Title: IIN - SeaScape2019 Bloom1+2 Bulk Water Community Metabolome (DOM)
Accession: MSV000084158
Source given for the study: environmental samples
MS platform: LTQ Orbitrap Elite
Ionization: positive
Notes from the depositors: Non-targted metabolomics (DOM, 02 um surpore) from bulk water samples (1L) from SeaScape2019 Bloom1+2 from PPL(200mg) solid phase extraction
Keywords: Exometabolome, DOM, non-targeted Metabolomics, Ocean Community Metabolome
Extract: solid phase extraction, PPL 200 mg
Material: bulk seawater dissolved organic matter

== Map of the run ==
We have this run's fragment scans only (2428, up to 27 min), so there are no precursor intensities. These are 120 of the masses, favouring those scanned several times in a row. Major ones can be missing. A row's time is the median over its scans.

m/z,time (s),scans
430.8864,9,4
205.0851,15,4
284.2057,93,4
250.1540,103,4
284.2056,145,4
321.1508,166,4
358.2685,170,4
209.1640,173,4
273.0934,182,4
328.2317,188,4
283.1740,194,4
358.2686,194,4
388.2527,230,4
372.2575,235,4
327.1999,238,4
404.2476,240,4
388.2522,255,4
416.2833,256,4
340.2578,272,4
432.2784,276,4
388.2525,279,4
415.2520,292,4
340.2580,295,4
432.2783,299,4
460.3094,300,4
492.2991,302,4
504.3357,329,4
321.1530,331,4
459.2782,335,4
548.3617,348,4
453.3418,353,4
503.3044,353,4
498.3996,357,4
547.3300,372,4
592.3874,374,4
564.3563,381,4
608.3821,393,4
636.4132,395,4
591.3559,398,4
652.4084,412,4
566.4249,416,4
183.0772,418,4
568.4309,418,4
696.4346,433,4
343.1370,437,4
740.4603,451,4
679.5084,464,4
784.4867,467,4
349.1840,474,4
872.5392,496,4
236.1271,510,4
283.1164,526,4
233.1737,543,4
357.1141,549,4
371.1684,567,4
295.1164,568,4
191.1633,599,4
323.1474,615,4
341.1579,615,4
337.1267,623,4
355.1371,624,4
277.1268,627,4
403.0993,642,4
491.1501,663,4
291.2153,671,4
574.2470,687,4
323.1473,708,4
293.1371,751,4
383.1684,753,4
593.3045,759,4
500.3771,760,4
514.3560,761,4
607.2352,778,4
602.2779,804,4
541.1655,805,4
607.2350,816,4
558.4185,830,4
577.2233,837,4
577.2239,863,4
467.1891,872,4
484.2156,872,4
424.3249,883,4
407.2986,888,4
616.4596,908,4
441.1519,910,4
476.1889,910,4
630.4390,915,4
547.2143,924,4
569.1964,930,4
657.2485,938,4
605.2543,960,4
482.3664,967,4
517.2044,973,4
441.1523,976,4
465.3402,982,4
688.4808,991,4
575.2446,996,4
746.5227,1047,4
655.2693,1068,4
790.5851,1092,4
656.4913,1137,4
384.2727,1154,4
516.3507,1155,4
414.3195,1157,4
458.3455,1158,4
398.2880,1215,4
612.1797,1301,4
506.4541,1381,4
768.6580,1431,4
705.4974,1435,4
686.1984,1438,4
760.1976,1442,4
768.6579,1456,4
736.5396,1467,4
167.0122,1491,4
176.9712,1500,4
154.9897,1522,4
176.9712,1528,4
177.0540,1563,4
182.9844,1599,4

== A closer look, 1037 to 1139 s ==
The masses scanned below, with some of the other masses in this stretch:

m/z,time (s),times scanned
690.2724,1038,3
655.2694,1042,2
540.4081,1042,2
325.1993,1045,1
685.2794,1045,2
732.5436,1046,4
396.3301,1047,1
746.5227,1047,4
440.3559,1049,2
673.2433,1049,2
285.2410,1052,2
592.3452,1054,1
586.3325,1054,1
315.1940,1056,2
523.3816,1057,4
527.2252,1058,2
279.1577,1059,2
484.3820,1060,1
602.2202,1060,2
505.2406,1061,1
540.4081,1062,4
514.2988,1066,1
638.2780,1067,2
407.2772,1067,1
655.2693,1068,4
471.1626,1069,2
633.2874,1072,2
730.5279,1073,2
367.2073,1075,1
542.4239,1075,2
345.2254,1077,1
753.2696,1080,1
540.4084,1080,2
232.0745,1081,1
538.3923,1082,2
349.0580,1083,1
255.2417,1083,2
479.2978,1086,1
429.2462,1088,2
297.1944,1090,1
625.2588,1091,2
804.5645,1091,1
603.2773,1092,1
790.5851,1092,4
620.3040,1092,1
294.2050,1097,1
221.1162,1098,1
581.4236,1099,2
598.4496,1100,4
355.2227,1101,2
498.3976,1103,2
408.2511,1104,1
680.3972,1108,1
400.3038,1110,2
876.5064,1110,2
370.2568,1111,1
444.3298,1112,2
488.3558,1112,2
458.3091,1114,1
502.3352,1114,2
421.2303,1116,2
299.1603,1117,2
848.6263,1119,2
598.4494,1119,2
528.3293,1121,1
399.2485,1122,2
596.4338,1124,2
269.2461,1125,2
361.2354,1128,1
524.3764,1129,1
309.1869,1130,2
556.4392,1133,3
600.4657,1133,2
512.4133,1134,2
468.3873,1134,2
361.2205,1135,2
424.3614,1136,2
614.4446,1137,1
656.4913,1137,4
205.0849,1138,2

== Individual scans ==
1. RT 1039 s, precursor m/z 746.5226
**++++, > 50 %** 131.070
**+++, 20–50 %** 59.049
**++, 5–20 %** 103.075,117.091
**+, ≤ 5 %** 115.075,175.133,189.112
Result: C36H76NO14+; most likely C36H72O14 as [M+NH4]+. No structure assigned. Confidence 0.94.
Fragment ions:
  59.049: C3H7O+
  103.075: C5H11O2+
  117.091: C6H13O2+
  131.070: C6H11O3+
  175.133: C9H19O3+
Possible structures for C36H72O14 [M+NH4]+ (probability):
  CC(O)COC(C)COC(C)COC(C)COC(C)COC(C)COC(C)COC(C)COC(C)COC(C)COC(C)COCCC(=O)O, p=16%
  something else, p=84%

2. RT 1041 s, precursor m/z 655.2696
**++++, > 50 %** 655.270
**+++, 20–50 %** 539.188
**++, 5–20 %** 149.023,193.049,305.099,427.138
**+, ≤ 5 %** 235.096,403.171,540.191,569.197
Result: Ion formula probably C33H44NaO12+. Confidence 0.65.
Fragment ions:
  149.023: C8H5O3+
  193.049: C10H9O4+
  235.096: C13H15O4+
  305.099: C14H18NaO6+
  403.171: C20H28NaO7+
  427.138: C23H23O8+
  539.188: C27H32NaO10+
  569.197: C28H34NaO11+
  655.270: C33H44NaO12+ (precursor)

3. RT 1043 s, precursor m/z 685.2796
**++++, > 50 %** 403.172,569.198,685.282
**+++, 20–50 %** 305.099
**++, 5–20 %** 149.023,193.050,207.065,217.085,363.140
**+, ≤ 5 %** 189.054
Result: C34H46NaO13+; most likely C34H46O13 as [M+Na]+. No structure assigned. Confidence 0.95.
Fragment ions:
  149.023: C8H5O3+
  189.054: C11H9O3+
  193.050: C10H9O4+
  207.065: C11H11O4+
  217.085: C13H13O3+
  305.099: C14H18NaO6+
  363.140: C17H24NaO7+
  403.172: C20H28NaO7+
  569.198: C28H34NaO11+
  685.282: C34H46NaO13+ (precursor)

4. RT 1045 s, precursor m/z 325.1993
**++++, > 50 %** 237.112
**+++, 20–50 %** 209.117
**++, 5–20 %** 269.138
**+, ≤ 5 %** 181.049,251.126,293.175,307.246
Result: Ion formula probably C18H29O5+. Confidence 0.84.
Fragment ions:
  209.117: C12H17O3+
  237.112: C13H17O4+
  269.138: C14H21O5+

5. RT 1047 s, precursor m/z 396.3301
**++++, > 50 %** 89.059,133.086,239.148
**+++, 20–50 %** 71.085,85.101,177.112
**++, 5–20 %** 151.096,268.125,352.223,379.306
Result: C20H46NO6+; most likely C20H42O6 as [M+NH4]+. No structure assigned. Confidence 0.95.
Fragment ions:
  71.085: C5H11+
  85.101: C6H13+
  89.059: C4H9O2+
  133.086: C6H13O3+
  151.096: C6H15O4+
  177.112: C8H17O4+
  239.148: C10H23O6+
  379.306: C20H43O6+
Possible structures for C20H42O6 [M+NH4]+ (probability):
  2-[2-[2-[2-(2-decoxyethoxy)ethoxy]ethoxy]ethoxy]ethanol, CCCCCCCCCCOCCOCCOCCOCCOCCO, p=52%
  CCCCC(C)CCCCOCCOCCOCCOCCOCCO, p=6%
  CCCCCCC(C)CCOCCOCCOCCOCCOCCO, p=5%
  CC(C)CCCCCCCOCCOCCOCCOCCOCCO, p=4%
  CCCCCC(C)CCCOCCOCCOCCOCCOCCO, p=4%
  something else, p=29%

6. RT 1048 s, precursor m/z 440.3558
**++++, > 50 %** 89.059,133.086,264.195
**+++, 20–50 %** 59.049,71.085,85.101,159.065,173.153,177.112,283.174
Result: C22H50NO7+; most likely C22H46O7 as [M+NH4]+. No structure assigned. Confidence 0.93.
Fragment ions:
  59.049: C3H7O+
  71.085: C5H11+
  85.101: C6H13+
  89.059: C4H9O2+
  133.086: C6H13O3+
  159.065: C7H11O4+
  173.153: C10H21O2+
  177.112: C8H17O4+
  283.174: C12H27O7+
Possible structures for C22H46O7 [M+NH4]+ (probability):
  CCCCCCCCCCOCCOCCOCCOCCOCCOCCO, p=44%
  CC(C)CCCCCCCOCCOCCOCCOCCOCCOCCO, p=7%
  something else, p=49%

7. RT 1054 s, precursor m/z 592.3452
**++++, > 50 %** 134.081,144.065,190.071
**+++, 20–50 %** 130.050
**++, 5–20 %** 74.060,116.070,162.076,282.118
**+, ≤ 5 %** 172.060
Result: Tentative formulas, best first: C32H50NO9+ 0.85. If C32H50NO9+: assigned product ions: 282.118 C10H20NO8+, 190.071 C7H12NO5+, 162.076 C6H12NO4+. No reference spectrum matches.

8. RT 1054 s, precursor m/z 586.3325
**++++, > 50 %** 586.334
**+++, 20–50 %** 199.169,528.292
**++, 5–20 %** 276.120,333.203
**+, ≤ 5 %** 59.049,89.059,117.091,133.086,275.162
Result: C31H49NNaO8+; most likely C31H49NO8 as [M+Na]+. No structure assigned. Confidence 0.74.
Fragment ions:
  117.091: C6H13O2+
  199.169: C12H23O2+
  275.162: C15H24NaO3+
  276.120: C13H19NNaO4+
  333.203: C18H30NaO4+
  528.292: C28H43NNaO7+
  586.334: C31H49NNaO8+ (precursor)

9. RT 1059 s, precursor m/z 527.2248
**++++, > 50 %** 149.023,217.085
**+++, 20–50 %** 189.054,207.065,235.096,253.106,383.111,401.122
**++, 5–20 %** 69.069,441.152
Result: Ion formula probably C29H35O9+. Confidence 0.64.
Fragment ions:
  69.069: C5H9+
  149.023: C8H5O3+
  189.054: C11H9O3+
  207.065: C11H11O4+
  217.085: C13H13O3+
  235.096: C13H15O4+
  253.106: C13H17O5+
  383.111: C21H19O7+
  401.122: C21H21O8+
  441.152: C24H25O8+

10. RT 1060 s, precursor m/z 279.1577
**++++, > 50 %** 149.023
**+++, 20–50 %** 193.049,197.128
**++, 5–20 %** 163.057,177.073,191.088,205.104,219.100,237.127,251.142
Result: C16H23O4+; most likely C16H22O4 as [M+H]+. No structure assigned. Confidence 0.82.
Fragment ions:
  149.023: C8H5O3+
  193.049: C10H9O4+
  219.100: C13H15O3+
Possible structures for C16H22O4 [M+H]+ (probability):
  Octyl hydrogen phthalate, CCCCCCCCOC(=O)c1ccccc1C(=O)O, p=8%
  Diisobutyl phthalate, CC(C)COC(=O)c1ccccc1C(=O)OCC(C)C, p=3%
  MEHP, CCCCC(CC)COC(=O)c1ccccc1C(=O)O, p=3%
  something else, p=86%

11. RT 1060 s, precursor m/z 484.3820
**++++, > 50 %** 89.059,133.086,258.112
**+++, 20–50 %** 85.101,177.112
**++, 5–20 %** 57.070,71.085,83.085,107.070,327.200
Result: Ion formula C24H54NO8+; adduct and structure open. Confidence 1.00. Likely class: Organooxygen compounds.
Fragment ions:
  57.070: C4H9+
  71.085: C5H11+
  83.085: C6H11+
  85.101: C6H13+
  89.059: C4H9O2+
  107.070: C4H11O3+
  133.086: C6H13O3+
  177.112: C8H17O4+
  327.200: C14H31O8+

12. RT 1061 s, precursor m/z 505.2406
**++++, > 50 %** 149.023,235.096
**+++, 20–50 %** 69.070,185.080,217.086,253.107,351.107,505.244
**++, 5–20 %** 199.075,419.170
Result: Ion formula probably C27H37O9+. Confidence 0.64.
Fragment ions:
  69.070: C5H9+
  149.023: C8H5O3+
  185.080: C9H13O4+
  199.075: C13H11O2+
  217.086: C13H13O3+
  235.096: C13H15O4+
  253.107: C13H17O5+
  351.107: C17H19O8+
  419.170: C22H27O8+
  505.244: C27H37O9+ (precursor)

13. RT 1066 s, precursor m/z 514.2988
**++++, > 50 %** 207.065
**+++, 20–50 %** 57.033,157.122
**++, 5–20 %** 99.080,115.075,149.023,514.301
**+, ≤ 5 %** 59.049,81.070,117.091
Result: Tentative formulas, best first: C26H44NO9+ 0.79. If C26H44NO9+: assigned ions: 207.065 C11H11O4+, 157.122 C9H17O2+, 149.023 C8H5O3+, 115.075 C6H11O2+, 99.080 C6H11O+, 81.070 C6H9+, 59.049 C3H7O+, 57.033 C3H5O+. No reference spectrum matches.

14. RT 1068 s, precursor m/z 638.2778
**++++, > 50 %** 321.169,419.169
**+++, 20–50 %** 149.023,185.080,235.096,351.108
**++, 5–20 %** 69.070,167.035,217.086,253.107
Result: C31H44NO13+; most likely C31H40O13 as [M+NH4]+. No structure assigned. Confidence 0.84.
Fragment ions:
  69.070: C5H9+
  149.023: C8H5O3+
  185.080: C9H13O4+
  235.096: C13H15O4+
  253.107: C13H17O5+
  321.169: C18H25O5+
  419.169: C22H27O8+

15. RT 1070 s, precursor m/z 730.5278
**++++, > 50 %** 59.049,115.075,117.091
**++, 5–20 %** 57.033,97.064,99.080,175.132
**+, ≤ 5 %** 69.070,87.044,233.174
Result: C36H76NO13+; most likely C36H72O13 as [M+NH4]+. No structure assigned. Confidence 0.89.
Fragment ions:
  57.033: C3H5O+
  59.049: C3H7O+
  69.070: C5H9+
  87.044: C4H7O2+
  97.064: C6H9O+
  99.080: C6H11O+
  115.075: C6H11O2+
  117.091: C6H13O2+
  175.132: C9H19O3+
  233.174: C12H25O4+
Possible structures for C36H72O13 [M+NH4]+ (probability):
  CC(O)COC(C)COC(C)COC(C)COC(C)COC(C)COC(C)COC(C)COC(C)COC(C)COC(C)COCC1CO1 (in silico), p=14%
  something else, p=86%

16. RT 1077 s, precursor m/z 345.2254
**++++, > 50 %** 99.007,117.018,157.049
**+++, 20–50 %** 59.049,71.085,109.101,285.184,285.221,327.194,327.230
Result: Ion formula probably C18H33O6+. Confidence 0.84.
Fragment ions:
  59.049: C3H7O+
  71.085: C5H11+
  99.007: C4H3O3+
  109.101: C8H13+
  117.018: C4H5O4+
  157.049: C7H9O4+

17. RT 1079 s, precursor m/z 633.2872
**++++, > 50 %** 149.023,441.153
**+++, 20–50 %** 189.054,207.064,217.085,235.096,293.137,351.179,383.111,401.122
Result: Ion formula probably C33H45O12+. Confidence 0.58.
Fragment ions:
  149.023: C8H5O3+
  189.054: C11H9O3+
  207.064: C11H11O4+
  217.085: C13H13O3+
  235.096: C13H15O4+
  293.137: C16H21O5+
  351.179: C19H27O6+
  383.111: C21H19O7+
  401.122: C21H21O8+
  441.153: C24H25O8+

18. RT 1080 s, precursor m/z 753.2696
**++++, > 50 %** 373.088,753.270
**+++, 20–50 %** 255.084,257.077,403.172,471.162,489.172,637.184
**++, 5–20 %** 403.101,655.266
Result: C37H46NaO15+; most likely C37H46O15 as [M+Na]+. No structure assigned. Confidence 0.82.
Fragment ions:
  255.084: C10H16NaO6+
  257.077: C13H14NaO4+
  373.088: C17H18NaO8+
  403.101: C20H19O9+
  403.172: C20H28NaO7+
  489.172: C23H30NaO10+
  753.270: C37H46NaO15+ (precursor)

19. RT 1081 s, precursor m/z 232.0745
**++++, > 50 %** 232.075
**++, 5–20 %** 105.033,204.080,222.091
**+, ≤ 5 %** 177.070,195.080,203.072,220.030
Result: Likely 2-Cyano-3,3-diphenylacrylic acid, N#CC(C(=O)O)=C(c1ccccc1)c1ccccc1 (C16H11NO2, [M+H-H2O]+). Confidence 0.80. Likely class: Benzene and substituted derivatives.
Fragment ions:
  105.033: C7H5O+
  204.080: C15H10N+
  232.075: C16H10NO+ (precursor)
Possible structures for C16H11NO2 [M+H-H2O]+ (probability):
  2-Cyano-3,3-diphenylacrylic acid, N#CC(C(=O)O)=C(c1ccccc1)c1ccccc1, p=80%
  something else, p=20%

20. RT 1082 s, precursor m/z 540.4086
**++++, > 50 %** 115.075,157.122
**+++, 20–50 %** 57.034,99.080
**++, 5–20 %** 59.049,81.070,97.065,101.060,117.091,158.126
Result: C27H58NO9+; most likely C27H54O9 as [M+NH4]+. No structure assigned. Confidence 0.87. Likely class: Organooxygen compounds.
Fragment ions:
  57.034: C3H5O+
  59.049: C3H7O+
  81.070: C6H9+
  97.065: C6H9O+
  99.080: C6H11O+
  101.060: C5H9O2+
  115.075: C6H11O2+
  117.091: C6H13O2+
  157.122: C9H17O2+
Possible structures for C27H54O9 [M+NH4]+ (probability):
  C=CCOCC(C)OCC(C)OCC(C)OCC(C)OCC(C)OCC(C)OCC(C)OCC(C)O (in silico), p=19%
  C=CCOC(C)COC(C)COC(C)COC(C)COC(C)COC(C)COC(C)COC(C)CO (in silico), p=3%
  something else, p=78%

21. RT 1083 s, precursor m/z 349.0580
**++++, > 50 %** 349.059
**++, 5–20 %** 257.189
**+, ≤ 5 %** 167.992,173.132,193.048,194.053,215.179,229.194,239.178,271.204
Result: Formula: undetermined. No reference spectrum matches.

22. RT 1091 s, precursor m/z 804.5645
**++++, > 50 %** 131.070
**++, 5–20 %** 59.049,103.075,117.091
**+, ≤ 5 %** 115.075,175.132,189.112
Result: C39H82NO15+; most likely C39H78O15 as [M+NH4]+. No structure assigned. Confidence 0.77.
Fragment ions:
  59.049: C3H7O+
  103.075: C5H11O2+
  117.091: C6H13O2+
  131.070: C6H11O3+
Possible structures for C39H78O15 [M+NH4]+ (probability):
  CC(O)COC(C)COC(C)COC(C)COC(C)COC(C)COC(C)COC(C)COC(C)COC(C)COC(C)COC(C)COC(C)C(=O)O (in silico), p=7%
  CC(O)COC(C)COC(C)COC(C)COC(C)COC(C)COC(C)COC(C)COC(C)COC(C)COC(C)COC(C)COCCC(=O)O, p=6%
  something else, p=87%

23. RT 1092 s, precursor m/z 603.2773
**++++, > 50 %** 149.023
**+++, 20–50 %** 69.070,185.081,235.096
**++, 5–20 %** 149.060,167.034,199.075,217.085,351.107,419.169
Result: Ion formula probably C32H43O11+. Confidence 0.53.
Fragment ions:
  69.070: C5H9+
  149.023: C8H5O3+
  149.060: C9H9O2+
  167.034: C8H7O4+
  185.081: C9H13O4+
  199.075: C13H11O2+
  217.085: C13H13O3+
  235.096: C13H15O4+
  351.107: C17H19O8+
  419.169: C22H27O8+

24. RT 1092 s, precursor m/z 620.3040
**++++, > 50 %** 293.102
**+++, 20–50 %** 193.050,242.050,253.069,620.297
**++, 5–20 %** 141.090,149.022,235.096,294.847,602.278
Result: Ion formula probably C32H46NO11+. Confidence 0.60.
Fragment ions:
  141.090: C8H13O2+
  149.022: C8H5O3+
  193.050: C10H9O4+
  235.096: C13H15O4+
  242.050: C6H12NO9+
  253.069: C12H13O6+
  293.102: C15H17O6+

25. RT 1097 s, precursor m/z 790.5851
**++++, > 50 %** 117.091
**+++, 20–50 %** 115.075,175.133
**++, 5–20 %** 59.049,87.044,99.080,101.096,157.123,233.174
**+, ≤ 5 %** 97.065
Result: Likely CC(O)COC(C)COC(C)COC(C)COC(C)COC(C)COC(C)COC(C)COC(C)COC(C)COC(C)COC(C)COC(C)CO (C39H80O14, [M+NH4]+). Confidence 0.75.
Fragment ions:
  59.049: C3H7O+
  87.044: C4H7O2+
  99.080: C6H11O+
  101.096: C6H13O+
  115.075: C6H11O2+
  117.091: C6H13O2+
  157.123: C9H17O2+
  175.133: C9H19O3+
  233.174: C12H25O4+
Possible structures for C39H80O14 [M+NH4]+ (probability):
  CC(O)COC(C)COC(C)COC(C)COC(C)COC(C)COC(C)COC(C)COC(C)COC(C)COC(C)COC(C)COC(C)CO, p=75%
  something else, p=25%

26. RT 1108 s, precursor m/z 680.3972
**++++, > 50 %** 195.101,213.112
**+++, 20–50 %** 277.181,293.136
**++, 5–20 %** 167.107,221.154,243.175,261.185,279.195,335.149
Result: Ion formula probably C36H58NO11+. Confidence 0.60.
Fragment ions:
  167.107: C10H15O2+
  195.101: C11H15O3+
  213.112: C11H17O4+
  221.154: C14H21O2+
  261.185: C17H25O2+
  279.195: C17H27O3+
  335.149: C18H23O6+

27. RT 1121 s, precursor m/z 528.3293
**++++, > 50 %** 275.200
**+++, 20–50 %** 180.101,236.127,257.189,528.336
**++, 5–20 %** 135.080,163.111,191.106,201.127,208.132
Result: The ion is best explained as C31H46NO6+.
Fragment ions:
  135.080: C9H11O+
  163.111: C11H15O+
  180.101: C10H14NO2+
  191.106: C12H15O2+
  201.127: C14H17O+
  208.132: C12H18NO2+
  236.127: C13H18NO3+
  257.189: C18H25O+
  275.200: C18H27O2+
  528.336: C31H46NO6+ (precursor)

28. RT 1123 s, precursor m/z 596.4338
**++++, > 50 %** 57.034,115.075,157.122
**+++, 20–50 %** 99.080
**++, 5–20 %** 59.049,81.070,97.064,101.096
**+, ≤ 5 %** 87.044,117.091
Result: C30H62NO10+; most likely C30H58O10 as [M+NH4]+. No structure assigned. Confidence 0.97. Likely class: Organooxygen compounds.
Fragment ions:
  57.034: C3H5O+
  59.049: C3H7O+
  81.070: C6H9+
  87.044: C4H7O2+
  97.064: C6H9O+
  99.080: C6H11O+
  101.096: C6H13O+
  115.075: C6H11O2+
  157.122: C9H17O2+
Possible structures for C30H58O10 [M+NH4]+ (probability):
  C=CCOCC(C)OCC(C)OCC(C)OCC(C)OCC(C)OCC(C)OCC(C)OCC(C)OCC1CO1 (in silico), p=18%
  something else, p=82%

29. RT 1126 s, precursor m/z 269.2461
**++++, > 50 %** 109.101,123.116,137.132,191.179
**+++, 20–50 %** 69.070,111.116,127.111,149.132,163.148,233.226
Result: C17H33O2+; most likely C17H32O2 as [M+H]+. No structure assigned. Confidence 0.81.
Fragment ions:
  69.070: C5H9+
  109.101: C8H13+
  111.116: C8H15+
  123.116: C9H15+
  127.111: C8H15O+
  137.132: C10H17+
  191.179: C14H23+
  233.226: C17H29+
Possible structures for C17H32O2 [M+H]+ (probability):
  CC(O)CC1C(C)(O)CCC2C(C)(C)CCCC21C, p=12%
  CC1CC(C)(C)C2CCC(C)(O)C(CCO)C2(C)C1, p=3%
  something else, p=85%

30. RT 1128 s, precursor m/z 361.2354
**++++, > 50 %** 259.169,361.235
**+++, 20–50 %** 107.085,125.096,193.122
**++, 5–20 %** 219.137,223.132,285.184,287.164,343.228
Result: Ion formula C22H33O4+; adduct and structure open. Confidence 0.99.
Fragment ions:
  107.085: C8H11+
  125.096: C8H13O+
  193.122: C12H17O2+
  219.137: C14H19O2+
  223.132: C13H19O3+
  259.169: C17H23O2+
  285.184: C19H25O2+
  287.164: C18H23O3+
  361.235: C22H33O4+ (precursor)

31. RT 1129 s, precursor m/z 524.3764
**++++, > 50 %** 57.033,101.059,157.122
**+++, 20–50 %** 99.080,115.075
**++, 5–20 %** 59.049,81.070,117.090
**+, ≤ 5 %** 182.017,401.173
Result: C26H54NO9+; most likely C26H50O9 as [M+NH4]+. No structure assigned. Confidence 0.95.
Fragment ions:
  57.033: C3H5O+
  59.049: C3H7O+
  81.070: C6H9+
  99.080: C6H11O+
  101.059: C5H9O2+
  115.075: C6H11O2+
  117.090: C6H13O2+
  157.122: C9H17O2+
Possible structures for C26H50O9 [M+NH4]+ (probability):
  C=CCOCC(C)OCC(C)OCC(C)OCC(C)OCC(C)OCC(C)OCC(C)OC(C)=O, p=11%
  something else, p=89%

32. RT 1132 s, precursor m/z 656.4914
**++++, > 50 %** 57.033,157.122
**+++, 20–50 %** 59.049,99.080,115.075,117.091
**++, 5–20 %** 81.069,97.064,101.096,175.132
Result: C33H70NO11+; most likely C33H66O11 as [M+NH4]+. No structure assigned. Confidence 0.95.
Fragment ions:
  57.033: C3H5O+
  59.049: C3H7O+
  81.069: C6H9+
  97.064: C6H9O+
  99.080: C6H11O+
  101.096: C6H13O+
  115.075: C6H11O2+
  117.091: C6H13O2+
  157.122: C9H17O2+
  175.132: C9H19O3+
Possible structures for C33H66O11 [M+NH4]+ (probability):
  C=CCOCC(C)OCC(C)OCC(C)OCC(C)OCC(C)OCC(C)OCC(C)OCC(C)OCC(C)OCC(C)O (in silico), p=10%
  C=CCOC(C)COC(C)COC(C)COC(C)COC(C)COC(C)COC(C)COC(C)COC(C)COC(C)CO (in silico), p=8%
  CCC(C)(C)C(=O)OCC(C)OCC(C)OCC(C)OCC(C)OCC(C)OCC(C)OCC(C)OCC(C)OCC(C)O, p=3%
  C=CCOCCCOCCCOCCCOCCCOCCCOCCCOCCCOCCCOCCCOCC(C)O, p=3%
  something else, p=76%

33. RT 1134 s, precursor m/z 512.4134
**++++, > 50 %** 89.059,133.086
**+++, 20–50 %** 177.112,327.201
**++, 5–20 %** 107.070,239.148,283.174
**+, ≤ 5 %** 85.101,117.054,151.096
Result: C26H58NO8+; most likely C26H54O8 as [M+NH4]+. No structure assigned. Confidence 0.95.
Fragment ions:
  89.059: C4H9O2+
  107.070: C4H11O3+
  133.086: C6H13O3+
  177.112: C8H17O4+
  239.148: C10H23O6+
  283.174: C12H27O7+
  327.201: C14H31O8+

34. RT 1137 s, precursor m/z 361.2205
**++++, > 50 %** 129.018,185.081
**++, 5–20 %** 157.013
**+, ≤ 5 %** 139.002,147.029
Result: C18H32O7, seen as [M+H]+. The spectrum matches Tributyl citrate, CCCCOC(=O)CC(O)(CC(=O)OCCCC)C(=O)OCCCC (MSI level 2).
Fragment ions:
  129.018: C5H5O4+
  157.013: C6H5O5+
  185.081: C9H13O4+

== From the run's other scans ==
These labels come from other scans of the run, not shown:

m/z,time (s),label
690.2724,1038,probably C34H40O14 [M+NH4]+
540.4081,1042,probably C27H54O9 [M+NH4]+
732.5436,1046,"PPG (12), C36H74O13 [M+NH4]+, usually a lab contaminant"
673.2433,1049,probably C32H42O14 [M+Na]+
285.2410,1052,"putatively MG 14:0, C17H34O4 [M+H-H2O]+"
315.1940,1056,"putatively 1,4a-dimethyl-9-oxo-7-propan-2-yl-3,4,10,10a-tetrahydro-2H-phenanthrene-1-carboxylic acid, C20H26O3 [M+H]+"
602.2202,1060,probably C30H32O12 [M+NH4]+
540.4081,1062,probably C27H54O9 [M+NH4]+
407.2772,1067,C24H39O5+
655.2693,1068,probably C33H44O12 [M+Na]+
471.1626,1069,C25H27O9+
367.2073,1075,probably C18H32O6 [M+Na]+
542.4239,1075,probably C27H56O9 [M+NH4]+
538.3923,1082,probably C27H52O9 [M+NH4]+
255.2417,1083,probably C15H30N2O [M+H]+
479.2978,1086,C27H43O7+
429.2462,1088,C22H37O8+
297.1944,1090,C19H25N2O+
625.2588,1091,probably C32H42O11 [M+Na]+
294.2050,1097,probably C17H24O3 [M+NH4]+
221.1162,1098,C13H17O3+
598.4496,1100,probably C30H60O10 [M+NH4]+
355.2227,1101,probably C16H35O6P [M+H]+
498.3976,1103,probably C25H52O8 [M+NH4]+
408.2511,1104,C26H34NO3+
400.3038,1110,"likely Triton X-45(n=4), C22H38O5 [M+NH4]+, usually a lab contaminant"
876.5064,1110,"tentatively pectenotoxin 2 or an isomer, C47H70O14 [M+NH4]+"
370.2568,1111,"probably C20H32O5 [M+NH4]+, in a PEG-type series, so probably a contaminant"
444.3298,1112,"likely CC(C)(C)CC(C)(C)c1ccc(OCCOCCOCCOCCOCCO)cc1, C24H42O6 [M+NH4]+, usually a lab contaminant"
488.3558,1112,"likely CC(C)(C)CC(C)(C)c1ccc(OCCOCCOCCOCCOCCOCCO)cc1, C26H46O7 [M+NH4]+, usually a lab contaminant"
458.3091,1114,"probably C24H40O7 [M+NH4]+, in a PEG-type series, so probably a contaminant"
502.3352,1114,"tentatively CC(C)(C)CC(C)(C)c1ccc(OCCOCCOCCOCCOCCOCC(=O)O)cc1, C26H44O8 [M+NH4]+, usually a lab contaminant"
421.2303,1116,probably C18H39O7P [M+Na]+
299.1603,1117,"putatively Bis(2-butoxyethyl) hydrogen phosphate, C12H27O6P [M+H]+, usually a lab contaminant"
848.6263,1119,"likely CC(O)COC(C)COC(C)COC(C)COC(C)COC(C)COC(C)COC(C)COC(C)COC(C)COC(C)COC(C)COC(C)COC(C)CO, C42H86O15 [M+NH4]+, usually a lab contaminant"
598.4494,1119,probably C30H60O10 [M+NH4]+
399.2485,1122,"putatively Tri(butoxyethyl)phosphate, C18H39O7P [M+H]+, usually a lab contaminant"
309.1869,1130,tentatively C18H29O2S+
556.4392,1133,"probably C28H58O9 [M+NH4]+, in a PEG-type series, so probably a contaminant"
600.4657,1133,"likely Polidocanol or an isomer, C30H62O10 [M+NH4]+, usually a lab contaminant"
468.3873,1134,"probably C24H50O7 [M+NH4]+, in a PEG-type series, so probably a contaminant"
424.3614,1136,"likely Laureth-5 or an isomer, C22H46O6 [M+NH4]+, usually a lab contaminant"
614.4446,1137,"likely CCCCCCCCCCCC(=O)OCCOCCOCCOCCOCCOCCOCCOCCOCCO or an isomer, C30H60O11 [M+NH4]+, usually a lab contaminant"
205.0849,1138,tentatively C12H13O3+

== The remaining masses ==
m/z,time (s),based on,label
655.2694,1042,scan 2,tentatively C33H44NaO12+
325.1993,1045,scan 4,tentatively C18H29O5+
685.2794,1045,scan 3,probably C34H46O13 [M+Na]+
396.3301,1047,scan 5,probably C20H42O6 [M+NH4]+
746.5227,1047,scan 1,probably C36H72O14 [M+NH4]+
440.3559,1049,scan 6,probably C22H46O7 [M+NH4]+
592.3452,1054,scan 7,unknown
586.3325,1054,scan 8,probably C31H49NO8 [M+Na]+
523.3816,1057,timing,probably [M+H]+ of the molecule that gives 540.4081 (C27H54O9)
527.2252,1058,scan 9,tentatively C29H35O9+
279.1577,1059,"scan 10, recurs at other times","probably C16H22O4 [M+H]+ (perhaps background, or a peak's tail)"
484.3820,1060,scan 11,C24H54NO8+
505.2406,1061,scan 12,tentatively C27H37O9+
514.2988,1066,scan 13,unknown
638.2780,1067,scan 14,probably C31H40O13 [M+NH4]+
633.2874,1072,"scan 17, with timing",probably [M+H]+ of the molecule that gives 655.2693 (C33H44O12)
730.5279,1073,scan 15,probably C36H72O13 [M+NH4]+
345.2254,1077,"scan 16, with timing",probably [M+H]+ of the molecule that gives 367.2073 (C18H32O6)
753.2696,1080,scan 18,probably C37H46O15 [M+Na]+
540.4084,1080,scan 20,probably C27H54O9 [M+NH4]+
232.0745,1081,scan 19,"likely 2-Cyano-3,3-diphenylacrylic acid, C16H11NO2 [M+H-H2O]+"
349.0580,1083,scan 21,unknown
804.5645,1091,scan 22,probably C39H78O15 [M+NH4]+
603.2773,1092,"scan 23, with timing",probably [M+H]+ of the molecule that gives 625.2588 (C32H42O11)
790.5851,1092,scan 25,"likely CC(O)COC(C)COC(C)COC(C)COC(C)COC(C)COC(C)COC(C)COC(C)COC(C)COC(C)COC(C)COC(C)CO, C39H80O14 [M+NH4]+, usually a lab contaminant"
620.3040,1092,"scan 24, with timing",probably [M+NH4]+ of the molecule that gives 625.2588 (C32H42O11)
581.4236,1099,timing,probably [M+H]+ of the molecule that gives 598.4496 (C30H60O10)
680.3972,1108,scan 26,tentatively C36H58NO11+
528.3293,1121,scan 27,C31H46NO6+
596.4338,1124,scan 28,probably C30H58O10 [M+NH4]+
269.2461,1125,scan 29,probably C17H32O2 [M+H]+
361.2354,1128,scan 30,C22H33O4+
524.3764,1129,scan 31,probably C26H50O9 [M+NH4]+
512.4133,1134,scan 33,"probably C26H54O8 [M+NH4]+, in a PEG-type series, so probably a contaminant"
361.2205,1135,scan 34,"putatively Tributyl citrate, C18H32O7 [M+H]+, usually a lab contaminant"
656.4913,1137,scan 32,probably C33H66O11 [M+NH4]+

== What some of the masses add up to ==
- At 1062 s, 2 masses probably come from one molecule, C27H54O9: 540.4081 [M+NH4]+ and 523.3816 [M+H]+.
- At 1068 s, 2 masses probably come from one molecule, C33H44O12: 655.2693 [M+Na]+ and 633.2874 [M+H]+.
- At 1075 s, 2 masses probably come from one molecule, C18H32O6: 367.2073 [M+Na]+ and 345.2254 [M+H]+.
- At 1091 s, 3 masses probably come from one molecule, C32H42O11: 625.2588 [M+Na]+, 603.2773 [M+H]+ and 620.3040 [M+NH4]+.
- At 1100 s, 2 masses probably come from one molecule, C30H60O10: 598.4496 [M+NH4]+ and 581.4236 [M+H]+.